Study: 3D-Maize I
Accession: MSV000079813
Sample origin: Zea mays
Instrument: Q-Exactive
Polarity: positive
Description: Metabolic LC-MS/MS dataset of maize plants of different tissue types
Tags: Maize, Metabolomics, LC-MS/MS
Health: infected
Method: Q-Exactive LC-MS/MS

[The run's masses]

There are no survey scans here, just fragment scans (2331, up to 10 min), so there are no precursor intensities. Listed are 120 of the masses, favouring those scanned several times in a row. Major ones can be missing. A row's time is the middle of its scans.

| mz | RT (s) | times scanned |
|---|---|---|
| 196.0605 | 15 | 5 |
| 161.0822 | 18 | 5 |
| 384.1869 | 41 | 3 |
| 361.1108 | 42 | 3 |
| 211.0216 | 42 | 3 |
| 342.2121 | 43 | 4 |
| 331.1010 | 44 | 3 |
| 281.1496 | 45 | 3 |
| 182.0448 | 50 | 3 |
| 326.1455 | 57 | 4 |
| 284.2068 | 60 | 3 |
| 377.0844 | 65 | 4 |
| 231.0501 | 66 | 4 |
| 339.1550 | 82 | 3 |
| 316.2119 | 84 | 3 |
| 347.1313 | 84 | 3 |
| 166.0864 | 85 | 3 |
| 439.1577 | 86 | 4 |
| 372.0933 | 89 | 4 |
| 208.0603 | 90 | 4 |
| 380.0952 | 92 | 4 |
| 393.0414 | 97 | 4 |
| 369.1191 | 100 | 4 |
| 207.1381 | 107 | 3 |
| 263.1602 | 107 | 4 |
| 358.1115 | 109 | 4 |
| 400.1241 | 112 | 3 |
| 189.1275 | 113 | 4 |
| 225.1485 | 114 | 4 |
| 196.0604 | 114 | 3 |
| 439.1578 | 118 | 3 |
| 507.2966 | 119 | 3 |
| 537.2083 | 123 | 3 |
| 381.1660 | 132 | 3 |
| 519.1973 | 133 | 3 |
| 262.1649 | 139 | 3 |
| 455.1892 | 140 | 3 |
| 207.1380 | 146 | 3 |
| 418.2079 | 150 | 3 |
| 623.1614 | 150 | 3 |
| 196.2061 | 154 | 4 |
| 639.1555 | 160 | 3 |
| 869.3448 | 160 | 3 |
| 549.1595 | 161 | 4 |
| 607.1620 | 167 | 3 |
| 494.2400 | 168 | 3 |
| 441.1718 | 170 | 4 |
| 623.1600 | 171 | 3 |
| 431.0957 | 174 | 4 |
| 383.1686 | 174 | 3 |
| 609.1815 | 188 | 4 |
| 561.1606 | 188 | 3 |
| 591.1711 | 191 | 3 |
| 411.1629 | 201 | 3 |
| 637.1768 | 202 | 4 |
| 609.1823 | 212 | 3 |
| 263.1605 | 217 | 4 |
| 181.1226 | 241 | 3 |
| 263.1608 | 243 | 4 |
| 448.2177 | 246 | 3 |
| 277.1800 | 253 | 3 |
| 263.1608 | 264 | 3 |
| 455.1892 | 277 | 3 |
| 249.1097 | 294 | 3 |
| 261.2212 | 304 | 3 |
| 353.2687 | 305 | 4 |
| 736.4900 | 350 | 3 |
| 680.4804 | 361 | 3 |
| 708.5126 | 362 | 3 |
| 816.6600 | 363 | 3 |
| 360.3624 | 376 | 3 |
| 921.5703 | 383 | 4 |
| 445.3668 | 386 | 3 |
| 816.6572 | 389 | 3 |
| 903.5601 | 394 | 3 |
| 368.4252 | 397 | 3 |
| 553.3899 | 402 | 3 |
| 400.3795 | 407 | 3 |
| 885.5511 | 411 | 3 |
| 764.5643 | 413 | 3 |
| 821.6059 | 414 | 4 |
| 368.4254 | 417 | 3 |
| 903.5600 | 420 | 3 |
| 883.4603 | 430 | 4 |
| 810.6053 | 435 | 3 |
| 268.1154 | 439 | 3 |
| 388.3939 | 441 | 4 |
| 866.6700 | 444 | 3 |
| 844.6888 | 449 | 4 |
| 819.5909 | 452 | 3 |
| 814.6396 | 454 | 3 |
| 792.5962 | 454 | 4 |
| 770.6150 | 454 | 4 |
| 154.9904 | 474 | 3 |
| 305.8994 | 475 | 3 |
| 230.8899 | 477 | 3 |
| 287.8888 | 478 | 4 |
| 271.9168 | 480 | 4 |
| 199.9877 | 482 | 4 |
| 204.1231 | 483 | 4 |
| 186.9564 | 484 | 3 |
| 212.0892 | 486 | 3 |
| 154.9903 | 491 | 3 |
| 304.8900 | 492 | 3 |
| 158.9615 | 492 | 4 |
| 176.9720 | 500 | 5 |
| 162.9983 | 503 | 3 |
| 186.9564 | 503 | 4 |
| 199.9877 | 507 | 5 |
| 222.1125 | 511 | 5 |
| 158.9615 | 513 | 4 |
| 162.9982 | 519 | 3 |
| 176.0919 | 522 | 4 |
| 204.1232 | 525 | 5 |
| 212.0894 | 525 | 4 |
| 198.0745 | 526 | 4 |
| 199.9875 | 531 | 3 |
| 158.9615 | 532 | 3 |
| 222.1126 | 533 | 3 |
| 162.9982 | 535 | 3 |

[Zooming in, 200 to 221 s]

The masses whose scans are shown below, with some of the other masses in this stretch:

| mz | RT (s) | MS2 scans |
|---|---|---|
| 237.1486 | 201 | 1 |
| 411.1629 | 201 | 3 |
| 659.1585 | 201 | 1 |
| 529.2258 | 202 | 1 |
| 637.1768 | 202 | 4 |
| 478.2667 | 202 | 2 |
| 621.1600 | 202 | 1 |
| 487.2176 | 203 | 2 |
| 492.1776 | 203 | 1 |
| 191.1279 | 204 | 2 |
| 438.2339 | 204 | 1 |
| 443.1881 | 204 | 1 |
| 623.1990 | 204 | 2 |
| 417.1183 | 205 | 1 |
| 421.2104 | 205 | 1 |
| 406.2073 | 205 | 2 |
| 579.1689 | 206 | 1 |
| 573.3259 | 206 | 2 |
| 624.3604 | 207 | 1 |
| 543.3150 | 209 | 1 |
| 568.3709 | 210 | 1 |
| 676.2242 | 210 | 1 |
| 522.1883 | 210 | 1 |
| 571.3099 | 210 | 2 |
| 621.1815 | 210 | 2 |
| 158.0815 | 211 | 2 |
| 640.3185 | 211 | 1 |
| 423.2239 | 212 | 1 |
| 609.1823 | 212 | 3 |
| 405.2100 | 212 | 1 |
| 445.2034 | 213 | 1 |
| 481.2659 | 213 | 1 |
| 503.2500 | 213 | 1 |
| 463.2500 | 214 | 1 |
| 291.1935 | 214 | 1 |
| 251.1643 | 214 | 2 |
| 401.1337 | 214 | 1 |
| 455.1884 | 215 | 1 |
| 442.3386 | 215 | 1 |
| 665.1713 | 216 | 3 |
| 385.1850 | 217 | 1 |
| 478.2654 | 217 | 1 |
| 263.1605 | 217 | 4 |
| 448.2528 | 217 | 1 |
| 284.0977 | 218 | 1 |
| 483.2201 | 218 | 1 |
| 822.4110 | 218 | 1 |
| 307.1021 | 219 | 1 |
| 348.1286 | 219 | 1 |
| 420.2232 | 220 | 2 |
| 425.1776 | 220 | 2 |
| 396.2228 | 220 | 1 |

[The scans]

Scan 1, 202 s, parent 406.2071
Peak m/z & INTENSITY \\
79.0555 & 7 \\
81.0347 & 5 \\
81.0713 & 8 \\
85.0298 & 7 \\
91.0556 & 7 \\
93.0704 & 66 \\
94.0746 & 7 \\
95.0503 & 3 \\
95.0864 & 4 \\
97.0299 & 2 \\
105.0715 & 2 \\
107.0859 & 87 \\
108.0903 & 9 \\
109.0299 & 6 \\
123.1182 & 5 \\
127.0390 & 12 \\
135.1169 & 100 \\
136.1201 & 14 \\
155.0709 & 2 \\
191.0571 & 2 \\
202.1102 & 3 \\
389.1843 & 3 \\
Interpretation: Ion C18H32NO9+, likely [M+NH4]+ of C18H28O9; structure open. Confidence 0.91.
Peak assignments: 81.0347: C5H5O+; 93.0704: C7H9+; 95.0864: C7H11+; 107.0859: C8H11+; 127.0390: C6H7O3+; 135.1169: C10H15+

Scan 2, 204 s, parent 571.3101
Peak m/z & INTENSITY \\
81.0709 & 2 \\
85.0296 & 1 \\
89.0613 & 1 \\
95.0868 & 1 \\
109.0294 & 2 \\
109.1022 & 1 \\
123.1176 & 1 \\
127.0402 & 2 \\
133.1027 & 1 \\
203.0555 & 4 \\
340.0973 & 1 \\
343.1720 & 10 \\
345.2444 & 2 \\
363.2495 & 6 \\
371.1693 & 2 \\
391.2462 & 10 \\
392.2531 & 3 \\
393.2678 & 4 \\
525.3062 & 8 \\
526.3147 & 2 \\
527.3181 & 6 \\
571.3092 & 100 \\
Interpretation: Precursor loses CH2O2 to 525.3062, C6H12O6 to 391.2462. Low-mass fragments fit 123.1176 C9H15+, 109.1022 C8H13+, 109.0294 C6H5O2+, 81.0709 C6H9+.

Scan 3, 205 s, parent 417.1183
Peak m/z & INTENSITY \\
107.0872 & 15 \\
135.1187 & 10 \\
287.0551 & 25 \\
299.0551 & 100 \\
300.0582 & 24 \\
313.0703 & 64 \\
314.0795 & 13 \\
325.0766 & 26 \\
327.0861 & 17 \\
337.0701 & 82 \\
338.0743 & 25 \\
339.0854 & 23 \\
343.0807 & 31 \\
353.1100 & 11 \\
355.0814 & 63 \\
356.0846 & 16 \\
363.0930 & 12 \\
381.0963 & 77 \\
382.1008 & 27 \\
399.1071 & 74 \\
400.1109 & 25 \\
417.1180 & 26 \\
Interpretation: [M+H]+ of C21H20O9; a weak lead is CC1OC(c2c(O)cc(O)c3c(=O)cc(-c4ccc(O)c(O)c4)oc23)CC(O)C1O or something close to it. Confidence 0.50. Class: Flavonoids.
Peak assignments: 287.0551: C15H11O6+; 299.0551: C16H11O6+; 313.0703: C17H13O6+; 314.0795: C17H14O6+•; 327.0861: C18H15O6+; 337.0701: C19H13O6+; 339.0854: C19H15O6+; 343.0807: C18H15O7+; 355.0814: C19H15O7+; 381.0963: C21H17O7+; 399.1071: C21H19O8+; 417.1180: precursor
Possible structures for C21H20O9 [M+H]+ (probability): CC1OC(c2c(O)cc(O)c3c(=O)cc(-c4ccc(O)c(O)c4)oc23)CC(O)C1O: 13%; CC1OC(c2c(O)cc3oc(-c4ccc(O)c(O)c4)cc(=O)c3c2O)CC(O)C1O: 4%; none of these: 83%

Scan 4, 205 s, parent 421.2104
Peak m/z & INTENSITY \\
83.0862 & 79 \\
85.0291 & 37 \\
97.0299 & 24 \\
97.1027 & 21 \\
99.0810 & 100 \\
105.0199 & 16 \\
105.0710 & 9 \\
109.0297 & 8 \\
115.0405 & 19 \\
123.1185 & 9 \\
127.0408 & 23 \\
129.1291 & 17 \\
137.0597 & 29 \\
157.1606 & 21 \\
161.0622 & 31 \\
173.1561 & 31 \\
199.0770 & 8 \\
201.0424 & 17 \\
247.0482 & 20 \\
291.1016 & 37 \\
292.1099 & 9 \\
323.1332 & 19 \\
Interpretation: Tentative composition C23H30N2NaO4+. Confidence 0.56.
Peak assignments: 83.0862: C6H11+; 85.0291: C4H5O2+; 99.0810: C6H11O+; 105.0710: C8H9+; 137.0597: C8H9O2+; 247.0482: C13H8N2NaO2+

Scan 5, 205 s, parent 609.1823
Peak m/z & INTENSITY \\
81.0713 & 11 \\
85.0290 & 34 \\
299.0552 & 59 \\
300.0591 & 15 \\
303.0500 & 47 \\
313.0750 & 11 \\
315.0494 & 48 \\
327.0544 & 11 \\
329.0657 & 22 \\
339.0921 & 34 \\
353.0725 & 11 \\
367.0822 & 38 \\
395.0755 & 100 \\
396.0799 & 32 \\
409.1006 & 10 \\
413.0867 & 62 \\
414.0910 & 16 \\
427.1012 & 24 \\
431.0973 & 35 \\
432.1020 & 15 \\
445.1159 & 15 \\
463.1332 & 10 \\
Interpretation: Ion formula C28H33O15+; adduct and structure open. Confidence 0.99.
Peak assignments: 85.0290: C4H5O2+; 299.0552: C16H11O6+; 303.0500: C15H11O7+; 315.0494: C16H11O7+; 329.0657: C17H13O7+; 339.0921: C12H19O11+; 353.0725: C12H17O12+; 367.0822: C20H15O7+; 409.1006: C15H21O13+; 413.0867: C21H17O9+; 427.1012: C22H19O9+; 431.0973: C21H19O10+; 445.1159: C22H21O10+

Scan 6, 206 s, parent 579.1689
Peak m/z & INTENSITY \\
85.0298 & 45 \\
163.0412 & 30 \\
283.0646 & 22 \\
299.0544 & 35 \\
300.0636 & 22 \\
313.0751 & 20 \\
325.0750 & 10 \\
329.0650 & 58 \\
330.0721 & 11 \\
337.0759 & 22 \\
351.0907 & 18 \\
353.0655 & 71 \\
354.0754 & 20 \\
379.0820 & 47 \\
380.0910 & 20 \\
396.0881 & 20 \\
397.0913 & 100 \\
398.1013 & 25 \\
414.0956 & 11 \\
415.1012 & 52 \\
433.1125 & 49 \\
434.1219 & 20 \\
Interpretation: [M+H]+ of C27H30O14; a weak lead is CC1OC(OC2C(c3c(O)cc4oc(-c5ccc(O)c(O)c5)cc(=O)c4c3O)OC(C)C(O)C2O)C(O)C(O)C1O or something close to it. Confidence 0.51.
Peak assignments: 299.0544: C16H11O6+; 300.0636: C16H12O6+•; 329.0650: C17H13O7+; 337.0759: C12H17O11+; 353.0655: C19H13O7+; 354.0754: C19H14O7+•; 380.0910: C21H16O7+•; 397.0913: C21H17O8+; 398.1013: C21H18O8+•; 414.0956: C21H18O9+•; 415.1012: C21H19O9+; 433.1125: C21H21O10+; 434.1219: C21H22O10+•

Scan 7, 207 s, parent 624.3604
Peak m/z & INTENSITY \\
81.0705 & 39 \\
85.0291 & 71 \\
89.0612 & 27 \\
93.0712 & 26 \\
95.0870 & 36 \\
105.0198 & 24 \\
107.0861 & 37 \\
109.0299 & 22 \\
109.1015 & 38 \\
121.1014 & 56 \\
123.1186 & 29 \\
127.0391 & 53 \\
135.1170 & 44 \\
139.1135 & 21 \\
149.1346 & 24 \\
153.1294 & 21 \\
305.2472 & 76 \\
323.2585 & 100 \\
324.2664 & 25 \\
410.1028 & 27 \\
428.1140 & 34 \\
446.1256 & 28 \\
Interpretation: Tentative composition C29H54NO13+. A better scan would help confirm this. Confidence 0.76.
Peak assignments: 81.0705: C6H9+; 85.0291: C4H5O2+; 107.0861: C8H11+; 109.1015: C8H13+; 121.1014: C9H13+; 127.0391: C6H7O3+; 135.1170: C10H15+; 305.2472: C20H33O2+; 323.2585: C20H35O3+

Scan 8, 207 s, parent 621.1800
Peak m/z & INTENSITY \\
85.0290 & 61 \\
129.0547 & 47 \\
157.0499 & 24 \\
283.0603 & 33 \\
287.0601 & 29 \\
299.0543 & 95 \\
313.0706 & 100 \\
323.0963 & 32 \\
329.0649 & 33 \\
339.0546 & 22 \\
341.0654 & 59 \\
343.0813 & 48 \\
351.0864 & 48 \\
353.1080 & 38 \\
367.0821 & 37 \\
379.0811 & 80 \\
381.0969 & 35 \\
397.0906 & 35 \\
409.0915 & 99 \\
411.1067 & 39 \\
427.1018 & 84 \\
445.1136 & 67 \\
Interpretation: Ion C29H33O15+, likely [M+H]+ of C29H32O15; structure open. A better scan would help confirm this. Confidence 0.86.
Peak assignments: 85.0290: C4H5O2+; 129.0547: C6H9O3+; 157.0499: C7H9O4+; 283.0603: C16H11O5+; 287.0601: C8H15O11+; 299.0543: C16H11O6+; 313.0706: C17H13O6+; 323.0963: C12H19O10+; 329.0649: C17H13O7+; 341.0654: C18H13O7+; 343.0813: C18H15O7+; 351.0864: C20H15O6+; 353.1080: C13H21O11+; 367.0821: C20H15O7+; 379.0811: C21H15O7+; 381.0969: C21H17O7+; 397.0906: C21H17O8+; 409.0915: C22H17O8+; 411.1067: C22H19O8+; 427.1018: C22H19O9+; 445.1136: C22H21O10+

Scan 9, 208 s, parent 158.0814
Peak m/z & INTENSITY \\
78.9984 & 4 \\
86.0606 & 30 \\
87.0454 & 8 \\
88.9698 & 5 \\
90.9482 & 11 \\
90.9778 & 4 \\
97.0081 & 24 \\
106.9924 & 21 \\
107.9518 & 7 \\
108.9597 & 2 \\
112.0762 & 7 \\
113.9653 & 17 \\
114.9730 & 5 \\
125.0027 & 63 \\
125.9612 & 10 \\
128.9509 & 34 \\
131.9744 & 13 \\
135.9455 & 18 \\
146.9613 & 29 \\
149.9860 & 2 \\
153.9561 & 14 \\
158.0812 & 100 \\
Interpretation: Ion formula C7H12NO3+; adduct and structure open. Another ion of the same compound would help confirm this. Much of the strong signal is not assigned to this ion.

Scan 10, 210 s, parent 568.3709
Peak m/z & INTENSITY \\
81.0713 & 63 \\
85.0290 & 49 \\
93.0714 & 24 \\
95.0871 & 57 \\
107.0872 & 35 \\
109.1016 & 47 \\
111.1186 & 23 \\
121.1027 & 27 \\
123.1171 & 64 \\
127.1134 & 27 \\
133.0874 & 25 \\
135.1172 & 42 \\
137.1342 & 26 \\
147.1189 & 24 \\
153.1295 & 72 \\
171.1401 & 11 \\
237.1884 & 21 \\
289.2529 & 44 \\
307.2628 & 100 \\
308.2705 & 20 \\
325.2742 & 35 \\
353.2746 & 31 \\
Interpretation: Tentative composition C27H54NO11+. The call may need more than this one scan.

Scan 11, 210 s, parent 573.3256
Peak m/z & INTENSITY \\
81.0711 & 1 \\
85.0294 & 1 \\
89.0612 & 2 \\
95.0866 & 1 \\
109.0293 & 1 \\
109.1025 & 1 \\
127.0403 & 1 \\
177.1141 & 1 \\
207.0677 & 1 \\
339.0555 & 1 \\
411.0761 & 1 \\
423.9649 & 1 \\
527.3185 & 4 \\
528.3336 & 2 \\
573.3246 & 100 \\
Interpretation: Low-mass fragments fit 109.0293 C6H5O2+, 95.0866 C7H11+, 85.0294 C4H5O2+.

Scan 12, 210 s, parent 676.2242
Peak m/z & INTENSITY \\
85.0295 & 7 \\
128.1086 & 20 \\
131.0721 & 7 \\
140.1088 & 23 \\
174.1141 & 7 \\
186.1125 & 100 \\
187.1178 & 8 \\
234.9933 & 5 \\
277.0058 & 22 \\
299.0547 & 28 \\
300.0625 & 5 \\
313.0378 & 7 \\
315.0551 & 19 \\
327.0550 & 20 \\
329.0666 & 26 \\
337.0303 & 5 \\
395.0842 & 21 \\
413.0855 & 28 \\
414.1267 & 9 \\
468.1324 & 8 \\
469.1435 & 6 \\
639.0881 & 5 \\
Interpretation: Tentative composition C32H38NO15+. Confidence 0.56.
Peak assignments: 85.0295: C4H5O2+; 186.1125: C9H16NO3+; 299.0547: C16H11O6+; 315.0551: C9H15O12+; 327.0550: C10H15O12+; 329.0666: C17H13O7+; 395.0842: C14H19O13+; 413.0855: C21H17O9+; 414.1267: C14H24NO13+; 468.1324: C24H22NO9+

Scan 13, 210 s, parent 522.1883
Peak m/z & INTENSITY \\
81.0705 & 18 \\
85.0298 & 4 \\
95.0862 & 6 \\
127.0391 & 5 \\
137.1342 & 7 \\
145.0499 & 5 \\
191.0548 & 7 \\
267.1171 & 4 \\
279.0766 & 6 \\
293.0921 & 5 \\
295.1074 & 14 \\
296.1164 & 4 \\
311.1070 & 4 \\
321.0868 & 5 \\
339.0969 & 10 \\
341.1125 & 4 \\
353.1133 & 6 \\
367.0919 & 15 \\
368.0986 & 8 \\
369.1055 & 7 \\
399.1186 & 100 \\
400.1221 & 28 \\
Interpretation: Low-mass fragments fit 95.0862 C7H11+, 81.0705 C6H9+.

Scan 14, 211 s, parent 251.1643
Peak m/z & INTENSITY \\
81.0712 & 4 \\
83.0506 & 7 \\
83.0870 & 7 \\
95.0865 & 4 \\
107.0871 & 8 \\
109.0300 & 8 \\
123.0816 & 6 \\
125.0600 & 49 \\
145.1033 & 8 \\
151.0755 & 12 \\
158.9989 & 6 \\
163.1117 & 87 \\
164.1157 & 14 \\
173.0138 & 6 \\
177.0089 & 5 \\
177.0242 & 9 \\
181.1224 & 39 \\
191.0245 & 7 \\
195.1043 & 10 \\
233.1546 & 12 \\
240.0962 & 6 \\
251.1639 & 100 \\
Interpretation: Ion C15H23O3+, likely [M+H]+ of C15H22O3; structure open. Confidence 0.89.
Peak assignments: 95.0865: C7H11+; 123.0816: C8H11O+; 125.0600: C7H9O2+; 151.0755: C9H11O2+; 163.1117: C11H15O+; 181.1224: C11H17O2+; 233.1546: C15H21O2+; 251.1639: precursor

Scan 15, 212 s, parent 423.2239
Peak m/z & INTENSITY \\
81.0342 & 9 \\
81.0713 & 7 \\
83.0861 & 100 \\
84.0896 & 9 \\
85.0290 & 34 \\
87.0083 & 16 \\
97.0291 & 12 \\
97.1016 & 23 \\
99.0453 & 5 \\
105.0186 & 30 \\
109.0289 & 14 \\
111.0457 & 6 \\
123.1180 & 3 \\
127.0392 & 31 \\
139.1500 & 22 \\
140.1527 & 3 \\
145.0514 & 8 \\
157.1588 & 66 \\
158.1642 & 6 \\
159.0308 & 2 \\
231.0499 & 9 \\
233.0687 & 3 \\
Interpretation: Ranked ion formulas (unconfirmed): C19H35O10+ 0.42; C20H31N4O6+ 0.08. Low-mass fragments fit 109.0289 C6H5O2+, 105.0186 C3H5O4+, 97.1016 C7H13+, 97.0291 C5H5O2+, 87.0083 C3H3O3+, 85.0290 C4H5O2+, 83.0861 C6H11+, 81.0342 C5H5O+.

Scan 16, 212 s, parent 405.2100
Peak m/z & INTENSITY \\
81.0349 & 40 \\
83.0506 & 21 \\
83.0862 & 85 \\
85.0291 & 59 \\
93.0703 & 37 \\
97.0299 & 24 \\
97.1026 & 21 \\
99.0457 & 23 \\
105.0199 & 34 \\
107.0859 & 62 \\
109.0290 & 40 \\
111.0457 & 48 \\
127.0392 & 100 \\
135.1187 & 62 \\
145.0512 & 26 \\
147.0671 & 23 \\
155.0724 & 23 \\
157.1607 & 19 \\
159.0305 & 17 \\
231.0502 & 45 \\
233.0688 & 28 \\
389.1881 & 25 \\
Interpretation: Ion C19H33O9+, likely [M+H]+ of C19H32O9; structure open.

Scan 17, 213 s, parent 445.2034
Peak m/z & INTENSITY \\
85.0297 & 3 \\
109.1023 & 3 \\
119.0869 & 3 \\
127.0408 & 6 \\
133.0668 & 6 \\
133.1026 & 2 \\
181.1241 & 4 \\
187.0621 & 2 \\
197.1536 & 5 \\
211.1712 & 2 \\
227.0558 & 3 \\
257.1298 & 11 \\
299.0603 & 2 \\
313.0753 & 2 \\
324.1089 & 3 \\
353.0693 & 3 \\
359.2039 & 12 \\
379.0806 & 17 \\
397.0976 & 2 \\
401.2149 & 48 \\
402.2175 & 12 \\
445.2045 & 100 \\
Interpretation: Precursor loses CO2 to 401.2149, C3H2O3 to 359.2039. Low-mass fragments fit 109.1023 C8H13+.

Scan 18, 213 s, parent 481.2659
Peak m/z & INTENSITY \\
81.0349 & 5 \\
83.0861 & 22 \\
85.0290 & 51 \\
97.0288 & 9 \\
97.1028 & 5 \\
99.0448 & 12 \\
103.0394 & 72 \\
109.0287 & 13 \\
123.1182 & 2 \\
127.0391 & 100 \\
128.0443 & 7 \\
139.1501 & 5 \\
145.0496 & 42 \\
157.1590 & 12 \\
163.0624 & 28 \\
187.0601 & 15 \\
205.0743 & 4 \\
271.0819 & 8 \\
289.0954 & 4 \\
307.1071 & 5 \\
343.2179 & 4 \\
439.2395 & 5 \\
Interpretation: Tentative composition C23H37N4O7+. The call may need more than this one scan. Confidence 0.55.
Peak assignments: 83.0861: C6H11+; 85.0290: C4H5O2+; 97.0288: C5H5O2+; 99.0448: C5H7O2+; 103.0394: C4H7O3+; 109.0287: C6H5O2+; 127.0391: C6H7O3+; 145.0496: C6H9O4+; 157.1590: C10H21O+; 163.0624: C7H7N4O+; 187.0601: C8H11O5+; 271.0819: C12H15O7+; 343.2179: C12H31N4O7+

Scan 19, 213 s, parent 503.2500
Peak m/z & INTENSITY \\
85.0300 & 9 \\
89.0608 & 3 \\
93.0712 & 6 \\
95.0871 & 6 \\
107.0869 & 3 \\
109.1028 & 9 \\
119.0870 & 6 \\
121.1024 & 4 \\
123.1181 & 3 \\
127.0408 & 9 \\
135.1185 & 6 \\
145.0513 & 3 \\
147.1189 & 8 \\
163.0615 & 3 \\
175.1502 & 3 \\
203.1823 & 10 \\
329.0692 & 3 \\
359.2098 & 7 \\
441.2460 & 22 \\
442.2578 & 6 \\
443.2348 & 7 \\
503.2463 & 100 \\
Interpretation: No confident match or formula.

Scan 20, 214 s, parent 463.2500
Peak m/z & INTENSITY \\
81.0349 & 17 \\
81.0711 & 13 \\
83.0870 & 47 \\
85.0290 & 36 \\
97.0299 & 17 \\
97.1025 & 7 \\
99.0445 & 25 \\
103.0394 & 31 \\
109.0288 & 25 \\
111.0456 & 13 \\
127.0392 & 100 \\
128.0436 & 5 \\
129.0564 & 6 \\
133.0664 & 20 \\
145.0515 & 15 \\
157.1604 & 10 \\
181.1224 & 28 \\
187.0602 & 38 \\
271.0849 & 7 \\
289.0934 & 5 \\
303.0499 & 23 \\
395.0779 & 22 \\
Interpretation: Low-mass fragments fit 109.0288 C6H5O2+, 103.0394 C4H7O3+, 99.0445 C5H7O2+, 85.0290 C4H5O2+.

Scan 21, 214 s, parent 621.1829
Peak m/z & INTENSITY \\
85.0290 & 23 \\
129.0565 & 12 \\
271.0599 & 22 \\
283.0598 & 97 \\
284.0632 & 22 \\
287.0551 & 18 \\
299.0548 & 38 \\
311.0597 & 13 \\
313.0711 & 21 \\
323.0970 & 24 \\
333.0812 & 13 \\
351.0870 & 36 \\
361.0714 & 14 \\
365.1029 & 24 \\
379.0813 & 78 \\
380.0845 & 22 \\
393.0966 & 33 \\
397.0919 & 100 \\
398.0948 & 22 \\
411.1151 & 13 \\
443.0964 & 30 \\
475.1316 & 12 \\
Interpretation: Ion C29H33O15+, likely [M+H]+ of C29H32O15; structure open. A better scan would help confirm this. Confidence 0.78.
Peak assignments: 85.0290: C4H5O2+; 271.0599: C15H11O5+; 283.0598: C16H11O5+; 287.0551: C15H11O6+; 299.0548: C16H11O6+; 313.0711: C17H13O6+; 323.0970: C12H19O10+; 333.0812: C13H17O10+; 351.0870: C20H15O6+; 365.1029: C21H17O6+; 379.0813: C21H15O7+; 393.0966: C22H17O7+; 397.0919: C21H17O8+; 411.1151: C15H23O13+; 443.0964: C22H19O10+

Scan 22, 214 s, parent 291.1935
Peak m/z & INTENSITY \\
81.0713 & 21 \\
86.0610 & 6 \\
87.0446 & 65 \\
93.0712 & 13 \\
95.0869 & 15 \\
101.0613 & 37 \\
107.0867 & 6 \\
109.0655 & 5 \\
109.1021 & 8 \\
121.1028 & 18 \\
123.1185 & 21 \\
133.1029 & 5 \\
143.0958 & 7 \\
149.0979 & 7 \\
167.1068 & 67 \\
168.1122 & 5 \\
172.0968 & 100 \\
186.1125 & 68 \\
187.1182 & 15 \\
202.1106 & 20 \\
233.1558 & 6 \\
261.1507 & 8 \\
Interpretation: Low-mass fragments fit 109.1021 C8H13+, 109.0655 C7H9O+, 87.0446 C4H7O2+, 86.0610 C4H8NO+.

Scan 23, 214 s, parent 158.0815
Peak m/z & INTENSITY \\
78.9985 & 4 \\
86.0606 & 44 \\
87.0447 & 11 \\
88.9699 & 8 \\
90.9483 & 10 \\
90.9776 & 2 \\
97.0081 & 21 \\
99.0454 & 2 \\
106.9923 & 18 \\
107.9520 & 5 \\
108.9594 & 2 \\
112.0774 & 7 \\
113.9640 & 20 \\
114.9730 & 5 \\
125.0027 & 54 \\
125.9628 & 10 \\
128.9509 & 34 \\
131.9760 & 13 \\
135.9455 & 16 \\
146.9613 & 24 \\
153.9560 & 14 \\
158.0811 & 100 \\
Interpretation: Ion formula C7H12NO3+; adduct and structure open. Another ion of the same compound would help confirm this. Much of the strong signal is not assigned to this ion.

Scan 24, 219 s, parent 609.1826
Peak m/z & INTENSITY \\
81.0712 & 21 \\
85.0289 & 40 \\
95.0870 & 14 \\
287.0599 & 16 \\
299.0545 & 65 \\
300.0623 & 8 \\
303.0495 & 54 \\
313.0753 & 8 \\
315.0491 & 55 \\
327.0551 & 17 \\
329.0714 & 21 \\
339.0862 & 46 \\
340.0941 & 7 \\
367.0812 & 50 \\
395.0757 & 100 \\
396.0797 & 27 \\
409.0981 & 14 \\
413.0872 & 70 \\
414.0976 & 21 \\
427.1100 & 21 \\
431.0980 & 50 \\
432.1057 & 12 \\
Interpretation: Ion formula C28H33O15+; adduct and structure open. Confidence 0.99. Class: Flavonoids.
Peak assignments: 85.0289: C4H5O2+; 299.0545: C16H11O6+; 303.0495: C15H11O7+; 315.0491: C16H11O7+; 327.0551: C10H15O12+; 329.0714: C10H17O12+; 339.0862: C19H15O6+; 367.0812: C20H15O7+; 409.0981: C15H21O13+; 413.0872: C21H17O9+; 414.0976: C21H18O9+•; 427.1100: C15H23O14+; 431.0980: C21H19O10+; 432.1057: C21H20O10+•

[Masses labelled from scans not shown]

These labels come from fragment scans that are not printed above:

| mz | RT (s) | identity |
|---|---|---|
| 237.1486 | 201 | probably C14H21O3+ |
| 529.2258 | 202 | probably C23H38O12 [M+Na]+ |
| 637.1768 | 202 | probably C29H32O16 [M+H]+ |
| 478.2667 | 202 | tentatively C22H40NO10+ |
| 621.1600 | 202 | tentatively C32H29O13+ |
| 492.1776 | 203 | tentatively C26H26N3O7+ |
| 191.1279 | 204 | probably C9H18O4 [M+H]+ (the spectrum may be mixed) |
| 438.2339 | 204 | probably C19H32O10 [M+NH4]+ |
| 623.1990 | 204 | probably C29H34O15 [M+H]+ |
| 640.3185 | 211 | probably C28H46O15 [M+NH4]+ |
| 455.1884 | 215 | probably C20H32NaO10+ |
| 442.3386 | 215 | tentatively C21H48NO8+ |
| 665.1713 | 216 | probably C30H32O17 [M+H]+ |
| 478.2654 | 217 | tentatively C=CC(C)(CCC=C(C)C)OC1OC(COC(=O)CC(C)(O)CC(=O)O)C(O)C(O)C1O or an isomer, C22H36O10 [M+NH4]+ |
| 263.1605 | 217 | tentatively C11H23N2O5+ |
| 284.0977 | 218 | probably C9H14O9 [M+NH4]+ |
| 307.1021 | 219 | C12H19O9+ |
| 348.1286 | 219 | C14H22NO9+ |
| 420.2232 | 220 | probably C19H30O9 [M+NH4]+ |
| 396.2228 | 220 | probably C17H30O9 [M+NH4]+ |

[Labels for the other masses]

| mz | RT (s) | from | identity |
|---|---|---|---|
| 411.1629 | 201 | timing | probably [M+Na]+ of the molecule that gives 406.2073 (C18H28O9) |
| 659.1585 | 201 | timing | probably [M+Na]+ of the molecule that gives 637.1768 (C29H32O16) |
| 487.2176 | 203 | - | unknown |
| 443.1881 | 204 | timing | probably [M+Na]+ of the molecule that gives 438.2339 (C19H32O10) |
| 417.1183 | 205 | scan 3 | tentatively CC1OC(c2c(O)cc(O)c3c(=O)cc(-c4ccc(O)c(O)c4)oc23)CC(O)C1O or an isomer, C21H20O9 [M+H]+ |
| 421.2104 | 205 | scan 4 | tentatively C23H30N2NaO4+ |
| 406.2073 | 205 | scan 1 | probably C18H28O9 [M+NH4]+ |
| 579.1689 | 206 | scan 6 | tentatively CC1OC(OC2C(c3c(O)cc4oc(-c5ccc(O)c(O)c5)cc(=O)c4c3O)OC(C)C(O)C2O)C(O)C(O)C1O or an isomer, C27H30O14 [M+H]+ |
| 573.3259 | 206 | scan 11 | unknown |
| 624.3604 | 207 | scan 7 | tentatively C29H54NO13+ |
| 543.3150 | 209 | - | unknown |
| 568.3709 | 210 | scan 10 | tentatively C27H54NO11+ |
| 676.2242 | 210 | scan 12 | tentatively C32H38NO15+ |
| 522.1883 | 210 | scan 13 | unknown |
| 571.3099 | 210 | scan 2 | unknown |
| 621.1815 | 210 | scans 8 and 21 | probably C29H32O15 [M+H]+ |
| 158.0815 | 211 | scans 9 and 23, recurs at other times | probably C7H12NO3+ (the spectrum may be mixed) (perhaps background, or a peak's tail) |
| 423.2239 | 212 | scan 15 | unknown |
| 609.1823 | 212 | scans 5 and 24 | C28H33O15+ |
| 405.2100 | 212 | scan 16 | probably C19H32O9 [M+H]+ |
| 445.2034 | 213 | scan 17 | unknown |
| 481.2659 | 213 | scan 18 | tentatively C23H37N4O7+ |
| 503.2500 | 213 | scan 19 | unknown |
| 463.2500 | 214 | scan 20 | unknown |
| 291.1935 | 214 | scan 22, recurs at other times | unknown (perhaps background, or a peak's tail) |
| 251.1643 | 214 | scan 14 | probably C15H22O3 [M+H]+ |
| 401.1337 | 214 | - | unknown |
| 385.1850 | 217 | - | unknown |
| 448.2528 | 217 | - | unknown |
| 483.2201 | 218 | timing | probably [M+Na]+ of the molecule that gives 478.2654 (C22H36O10) |
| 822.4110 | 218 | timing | probably [2M+NH4]+ of the molecule that gives 420.2232 (C19H30O9) |
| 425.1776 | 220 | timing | probably [M+Na]+ of the molecule that gives 420.2232 (C19H30O9) |

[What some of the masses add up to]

- At 202 s, 2 masses probably come from one molecule, C29H32O16: 637.1768 [M+H]+ and 659.1585 [M+Na]+.
- At 204 s, 2 masses probably come from one molecule, C19H32O10: 438.2339 [M+NH4]+ and 443.1881 [M+Na]+.
- At 205 s, 2 masses probably come from one molecule, C18H28O9: 406.2073 [M+NH4]+ and 411.1629 [M+Na]+.
- At 217 s, 2 masses probably come from one molecule, tentatively C=CC(C)(CCC=C(C)C)OC1OC(COC(=O)CC(C)(O)CC(=O)O)C(O)C(O)C1O or an isomer (C22H36O10): 478.2654 [M+NH4]+ and 483.2201 [M+Na]+.
- At 220 s, 3 masses probably come from one molecule, C19H30O9: 420.2232 [M+NH4]+, 425.1776 [M+Na]+ and 822.4110 [2M+NH4]+.